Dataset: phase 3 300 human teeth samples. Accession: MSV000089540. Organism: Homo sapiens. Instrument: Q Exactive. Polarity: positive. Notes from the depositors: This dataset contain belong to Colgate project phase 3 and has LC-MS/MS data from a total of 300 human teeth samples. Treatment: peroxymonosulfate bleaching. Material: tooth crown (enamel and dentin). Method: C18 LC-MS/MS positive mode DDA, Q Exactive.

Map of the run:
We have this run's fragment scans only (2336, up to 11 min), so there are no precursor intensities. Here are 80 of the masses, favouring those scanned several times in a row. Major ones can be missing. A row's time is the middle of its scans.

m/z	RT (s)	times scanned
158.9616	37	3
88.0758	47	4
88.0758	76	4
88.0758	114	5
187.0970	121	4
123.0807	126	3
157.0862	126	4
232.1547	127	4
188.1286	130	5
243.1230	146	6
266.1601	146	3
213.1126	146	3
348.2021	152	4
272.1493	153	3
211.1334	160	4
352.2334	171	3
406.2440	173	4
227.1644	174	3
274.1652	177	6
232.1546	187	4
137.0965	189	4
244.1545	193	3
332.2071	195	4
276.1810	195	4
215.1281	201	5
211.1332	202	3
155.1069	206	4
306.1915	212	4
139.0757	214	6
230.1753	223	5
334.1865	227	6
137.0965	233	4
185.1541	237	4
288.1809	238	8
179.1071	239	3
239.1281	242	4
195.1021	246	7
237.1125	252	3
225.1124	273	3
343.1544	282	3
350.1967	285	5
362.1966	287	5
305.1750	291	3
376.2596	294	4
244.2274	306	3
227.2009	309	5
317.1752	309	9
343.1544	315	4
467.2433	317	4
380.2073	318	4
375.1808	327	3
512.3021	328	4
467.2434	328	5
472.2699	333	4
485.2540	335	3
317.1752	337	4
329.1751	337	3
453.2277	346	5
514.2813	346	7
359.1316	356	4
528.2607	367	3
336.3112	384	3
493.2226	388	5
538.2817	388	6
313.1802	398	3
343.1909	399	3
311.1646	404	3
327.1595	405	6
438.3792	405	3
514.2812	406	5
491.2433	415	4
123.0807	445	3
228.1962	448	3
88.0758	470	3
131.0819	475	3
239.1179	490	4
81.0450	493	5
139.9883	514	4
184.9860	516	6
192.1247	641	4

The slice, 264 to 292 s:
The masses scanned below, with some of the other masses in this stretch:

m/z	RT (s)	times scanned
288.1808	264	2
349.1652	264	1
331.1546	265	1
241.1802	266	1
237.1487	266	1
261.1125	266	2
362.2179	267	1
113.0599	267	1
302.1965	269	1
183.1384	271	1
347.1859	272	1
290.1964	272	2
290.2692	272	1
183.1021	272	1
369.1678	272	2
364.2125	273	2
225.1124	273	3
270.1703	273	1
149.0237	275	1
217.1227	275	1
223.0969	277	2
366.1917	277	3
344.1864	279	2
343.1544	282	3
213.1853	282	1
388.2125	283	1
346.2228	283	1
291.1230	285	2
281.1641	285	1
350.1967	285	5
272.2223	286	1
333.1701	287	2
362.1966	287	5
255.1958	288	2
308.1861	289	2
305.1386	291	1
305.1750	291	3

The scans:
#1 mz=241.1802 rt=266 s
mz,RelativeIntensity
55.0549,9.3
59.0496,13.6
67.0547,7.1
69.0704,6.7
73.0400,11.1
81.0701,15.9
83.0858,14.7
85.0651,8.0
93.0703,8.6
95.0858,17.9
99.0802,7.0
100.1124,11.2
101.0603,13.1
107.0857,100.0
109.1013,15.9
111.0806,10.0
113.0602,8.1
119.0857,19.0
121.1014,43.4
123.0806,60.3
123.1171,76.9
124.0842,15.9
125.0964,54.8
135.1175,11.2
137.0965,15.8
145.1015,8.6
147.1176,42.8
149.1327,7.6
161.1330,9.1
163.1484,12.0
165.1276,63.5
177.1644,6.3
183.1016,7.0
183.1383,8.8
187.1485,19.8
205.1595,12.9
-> C14H25O3+; most likely C14H24O3 as [M+H]+. No structure assigned. Confidence 0.82.

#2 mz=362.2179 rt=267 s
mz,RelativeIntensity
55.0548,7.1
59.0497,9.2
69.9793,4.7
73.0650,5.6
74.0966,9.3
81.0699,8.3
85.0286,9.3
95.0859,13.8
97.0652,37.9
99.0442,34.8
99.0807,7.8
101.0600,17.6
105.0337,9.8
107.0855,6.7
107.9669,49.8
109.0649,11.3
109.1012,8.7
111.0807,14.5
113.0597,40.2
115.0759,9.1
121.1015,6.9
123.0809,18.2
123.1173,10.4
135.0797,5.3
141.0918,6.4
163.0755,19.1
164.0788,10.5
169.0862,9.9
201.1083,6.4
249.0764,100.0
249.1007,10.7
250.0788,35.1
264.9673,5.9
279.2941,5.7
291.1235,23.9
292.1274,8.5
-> Composition C17H32NO7+; not identified further. This scan alone may not settle the call. Much of the strong signal is not assigned to this ion.

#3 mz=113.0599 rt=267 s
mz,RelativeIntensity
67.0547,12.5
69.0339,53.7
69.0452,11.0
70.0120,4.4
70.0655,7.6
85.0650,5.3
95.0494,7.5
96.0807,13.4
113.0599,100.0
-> Precursor loses H2O to 95.0494, CH2O2 to 67.0547. Small ions: 95.0494 C6H7O+, 85.0650 C5H9O+, 69.0452 C3H5N2+, 69.0339 C4H5O+, 67.0547 C5H7+.

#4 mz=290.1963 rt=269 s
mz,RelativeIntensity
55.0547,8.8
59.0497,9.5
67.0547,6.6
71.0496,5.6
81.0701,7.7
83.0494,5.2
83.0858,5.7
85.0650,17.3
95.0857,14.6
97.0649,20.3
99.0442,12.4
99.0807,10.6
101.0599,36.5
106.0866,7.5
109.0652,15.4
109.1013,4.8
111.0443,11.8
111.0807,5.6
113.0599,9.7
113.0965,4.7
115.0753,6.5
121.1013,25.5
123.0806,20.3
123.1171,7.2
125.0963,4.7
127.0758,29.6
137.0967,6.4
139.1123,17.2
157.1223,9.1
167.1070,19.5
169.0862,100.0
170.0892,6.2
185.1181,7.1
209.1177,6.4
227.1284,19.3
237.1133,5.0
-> C14H28NO5+; most likely C14H24O5 as [M+NH4]+. No structure assigned. Confidence 0.90.

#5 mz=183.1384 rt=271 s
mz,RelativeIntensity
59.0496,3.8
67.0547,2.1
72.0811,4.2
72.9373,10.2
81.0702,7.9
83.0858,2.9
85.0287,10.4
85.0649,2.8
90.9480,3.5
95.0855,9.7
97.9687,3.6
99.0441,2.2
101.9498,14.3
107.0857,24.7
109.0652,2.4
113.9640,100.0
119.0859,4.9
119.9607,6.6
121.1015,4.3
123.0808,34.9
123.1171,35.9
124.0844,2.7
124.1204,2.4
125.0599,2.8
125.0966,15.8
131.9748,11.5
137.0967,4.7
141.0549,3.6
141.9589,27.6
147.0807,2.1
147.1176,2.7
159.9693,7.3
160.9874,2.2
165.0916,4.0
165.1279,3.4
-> C11H19O2+; most likely C11H18O2 as [M+H]+. No structure assigned. Much of the strong signal is not assigned to this ion.

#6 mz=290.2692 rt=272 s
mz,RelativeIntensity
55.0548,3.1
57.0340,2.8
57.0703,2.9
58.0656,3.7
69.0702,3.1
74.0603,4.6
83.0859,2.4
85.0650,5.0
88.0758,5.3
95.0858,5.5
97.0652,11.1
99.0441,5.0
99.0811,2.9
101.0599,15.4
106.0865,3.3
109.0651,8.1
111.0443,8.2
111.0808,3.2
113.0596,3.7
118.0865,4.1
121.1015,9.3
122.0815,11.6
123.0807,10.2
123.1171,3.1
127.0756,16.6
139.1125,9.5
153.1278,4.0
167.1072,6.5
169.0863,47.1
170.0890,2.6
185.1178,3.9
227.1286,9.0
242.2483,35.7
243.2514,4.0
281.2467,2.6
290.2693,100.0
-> Fragment formulas: 242.2483 C15H32NO+, 127.0756 C7H11O2+. C16H36NO3+; most likely C16H35NO3 as [M+H]+. No structure assigned. Confidence 0.84.
Structure candidates for C16H35NO3 [M+H]+, most likely first: N,N-bis(2-hydroxyethyl)dodecan-1-amine oxide, CCCCCCCCCCCC[N+]([O-])(CCO)CCO, p=0.21; other, p=0.79

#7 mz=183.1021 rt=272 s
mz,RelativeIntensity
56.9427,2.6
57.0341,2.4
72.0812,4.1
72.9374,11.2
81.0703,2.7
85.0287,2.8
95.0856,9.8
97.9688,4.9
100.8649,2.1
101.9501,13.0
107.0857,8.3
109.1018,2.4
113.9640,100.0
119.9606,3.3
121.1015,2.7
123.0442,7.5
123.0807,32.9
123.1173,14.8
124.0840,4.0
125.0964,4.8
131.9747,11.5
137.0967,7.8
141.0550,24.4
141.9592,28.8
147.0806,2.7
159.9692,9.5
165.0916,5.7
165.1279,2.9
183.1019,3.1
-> C10H15O3+; most likely C10H14O3 as [M+H]+. No structure assigned. Much of the strong signal is not assigned to this ion.

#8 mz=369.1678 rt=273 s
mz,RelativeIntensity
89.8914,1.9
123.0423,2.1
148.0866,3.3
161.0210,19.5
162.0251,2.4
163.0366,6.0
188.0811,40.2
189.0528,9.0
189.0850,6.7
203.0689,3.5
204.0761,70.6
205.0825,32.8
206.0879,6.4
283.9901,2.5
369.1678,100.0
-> C20H26NaO5+; most likely C20H26O5 as [M+Na]+. No structure assigned. Confidence 0.86.

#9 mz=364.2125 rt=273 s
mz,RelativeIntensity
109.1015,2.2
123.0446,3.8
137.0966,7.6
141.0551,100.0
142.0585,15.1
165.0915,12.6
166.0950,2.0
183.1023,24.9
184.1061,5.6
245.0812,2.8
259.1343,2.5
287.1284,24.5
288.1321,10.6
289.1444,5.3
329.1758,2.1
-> Comes out with scan 8, and together they fit one molecule, C20H26O5, as [M+Na]+ there and [M+NH4]+ here. The ion is then C20H30NO5+.

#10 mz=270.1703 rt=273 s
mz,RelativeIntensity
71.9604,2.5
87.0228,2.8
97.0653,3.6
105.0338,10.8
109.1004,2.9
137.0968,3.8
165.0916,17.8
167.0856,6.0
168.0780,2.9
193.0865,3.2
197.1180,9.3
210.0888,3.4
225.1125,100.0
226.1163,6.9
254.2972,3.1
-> Ion formula probably C14H24NO4+. Another ion of the same compound would help confirm this. Confidence 0.75.

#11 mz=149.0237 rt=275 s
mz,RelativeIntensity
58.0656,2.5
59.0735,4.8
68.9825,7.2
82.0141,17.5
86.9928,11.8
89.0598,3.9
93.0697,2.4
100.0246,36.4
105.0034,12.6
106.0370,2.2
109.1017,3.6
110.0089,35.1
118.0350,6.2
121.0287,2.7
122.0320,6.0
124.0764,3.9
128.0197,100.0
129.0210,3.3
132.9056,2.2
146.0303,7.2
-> Composition C8H5O3+; not identified further. This scan alone may not settle the call. Much of the strong signal is not assigned to this ion.

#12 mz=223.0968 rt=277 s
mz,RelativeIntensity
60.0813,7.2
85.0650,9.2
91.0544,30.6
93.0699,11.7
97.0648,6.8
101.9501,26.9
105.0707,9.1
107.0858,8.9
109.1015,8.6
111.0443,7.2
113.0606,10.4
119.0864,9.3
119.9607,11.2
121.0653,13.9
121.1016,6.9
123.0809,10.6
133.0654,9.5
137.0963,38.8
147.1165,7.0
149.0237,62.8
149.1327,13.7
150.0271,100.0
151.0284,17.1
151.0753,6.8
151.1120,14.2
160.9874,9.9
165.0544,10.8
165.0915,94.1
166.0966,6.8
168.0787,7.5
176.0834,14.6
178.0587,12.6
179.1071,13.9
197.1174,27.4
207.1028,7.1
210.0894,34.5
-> C12H15O4+; most likely C12H14O4 as [M+H]+. No structure assigned. Confidence 0.78.

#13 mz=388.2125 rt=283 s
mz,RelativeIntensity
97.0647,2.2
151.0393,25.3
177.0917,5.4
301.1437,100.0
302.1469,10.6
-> Ion formula probably C22H30NO5+. Confidence 0.80.

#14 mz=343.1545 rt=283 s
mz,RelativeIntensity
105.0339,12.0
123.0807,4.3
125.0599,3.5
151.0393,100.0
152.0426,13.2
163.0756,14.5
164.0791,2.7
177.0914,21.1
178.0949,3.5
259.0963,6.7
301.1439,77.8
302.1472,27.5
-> Peaks explained: 301.1439 C18H21O4+, 177.0914 C11H13O2+, 163.0756 C10H11O2+, 151.0393 C8H7O3+. C20H23O5+; most likely C20H22O5 as [M+H]+. No structure assigned. Confidence 0.98.

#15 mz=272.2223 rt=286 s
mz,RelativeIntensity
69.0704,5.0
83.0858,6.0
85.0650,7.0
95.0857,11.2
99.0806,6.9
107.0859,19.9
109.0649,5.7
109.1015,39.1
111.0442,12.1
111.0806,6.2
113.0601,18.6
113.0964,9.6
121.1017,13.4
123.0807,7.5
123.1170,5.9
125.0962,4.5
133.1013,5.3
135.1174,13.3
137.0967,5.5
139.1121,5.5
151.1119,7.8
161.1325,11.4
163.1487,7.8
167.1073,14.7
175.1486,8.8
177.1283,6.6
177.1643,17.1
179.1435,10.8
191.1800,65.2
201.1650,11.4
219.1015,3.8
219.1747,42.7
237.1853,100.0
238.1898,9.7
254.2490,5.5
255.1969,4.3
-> C15H30NO3+; most likely C15H26O3 as [M+NH4]+. No structure assigned. Confidence 0.97.

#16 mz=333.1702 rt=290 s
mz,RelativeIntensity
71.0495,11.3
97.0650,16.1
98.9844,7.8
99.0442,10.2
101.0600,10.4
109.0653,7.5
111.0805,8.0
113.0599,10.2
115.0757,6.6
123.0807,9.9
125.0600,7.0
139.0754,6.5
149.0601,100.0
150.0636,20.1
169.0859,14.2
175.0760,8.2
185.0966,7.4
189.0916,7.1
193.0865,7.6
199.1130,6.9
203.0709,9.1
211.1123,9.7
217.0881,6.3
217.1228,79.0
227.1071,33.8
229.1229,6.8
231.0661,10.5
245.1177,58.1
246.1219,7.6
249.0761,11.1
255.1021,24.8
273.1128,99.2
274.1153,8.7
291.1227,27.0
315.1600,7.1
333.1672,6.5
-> Peaks explained: 273.1128 C16H17O4+, 217.1228 C14H17O2+, 149.0601 C9H9O2+. Composition C19H25O5+; not identified further. Confidence 1.00.

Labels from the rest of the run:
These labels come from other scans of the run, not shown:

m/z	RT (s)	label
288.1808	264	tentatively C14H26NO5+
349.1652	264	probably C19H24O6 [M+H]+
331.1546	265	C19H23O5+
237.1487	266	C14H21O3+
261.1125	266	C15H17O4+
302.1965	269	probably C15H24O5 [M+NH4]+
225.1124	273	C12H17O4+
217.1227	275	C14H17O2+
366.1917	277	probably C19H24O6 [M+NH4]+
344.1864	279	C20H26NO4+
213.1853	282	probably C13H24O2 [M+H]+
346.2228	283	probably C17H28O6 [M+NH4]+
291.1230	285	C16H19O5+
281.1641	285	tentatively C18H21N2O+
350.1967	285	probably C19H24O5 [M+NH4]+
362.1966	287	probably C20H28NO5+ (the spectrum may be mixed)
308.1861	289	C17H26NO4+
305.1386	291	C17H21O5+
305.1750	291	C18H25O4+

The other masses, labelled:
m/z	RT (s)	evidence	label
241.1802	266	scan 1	probably C14H24O3 [M+H]+
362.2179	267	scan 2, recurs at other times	probably C17H32NO7+ (the spectrum may be mixed) (perhaps background, or a peak's tail)
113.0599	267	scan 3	unknown
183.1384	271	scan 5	probably C11H18O2 [M+H]+ (the spectrum may be mixed)
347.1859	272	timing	probably [M+H]+ of the molecule that gives 364.2125 (C20H26O5)
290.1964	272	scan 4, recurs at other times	probably C14H24O5 [M+NH4]+ (perhaps background, or a peak's tail)
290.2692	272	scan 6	probably C16H35NO3 [M+H]+
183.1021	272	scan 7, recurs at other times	probably C10H14O3 [M+H]+ (the spectrum may be mixed) (perhaps background, or a peak's tail)
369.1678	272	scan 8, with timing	probably [M+Na]+ of the molecule that gives 364.2125 (C20H26O5)
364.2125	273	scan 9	probably C20H26O5 [M+NH4]+
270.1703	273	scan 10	tentatively C14H24NO4+
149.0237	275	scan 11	probably C8H5O3+ (the spectrum may be mixed)
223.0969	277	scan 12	probably C12H14O4 [M+H]+
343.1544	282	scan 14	probably C20H22O5 [M+H]+
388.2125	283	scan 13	tentatively C22H30NO5+
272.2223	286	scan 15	probably C15H26O3 [M+NH4]+
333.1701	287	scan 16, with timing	probably [M+H]+ of the molecule that gives 350.1967 (C19H24O5)
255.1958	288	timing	probably [M+H]+ of the molecule that gives 272.2223 (C15H26O3)

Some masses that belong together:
- At 273 s, 3 masses probably come from one molecule, C20H26O5: 364.2125 [M+NH4]+, 347.1859 [M+H]+ and 369.1678 [M+Na]+.
- At 285 s, 2 masses probably come from one molecule, C19H24O5: 350.1967 [M+NH4]+ and 333.1701 [M+H]+.
- At 286 s, 2 masses probably come from one molecule, C15H26O3: 272.2223 [M+NH4]+ and 255.1958 [M+H]+.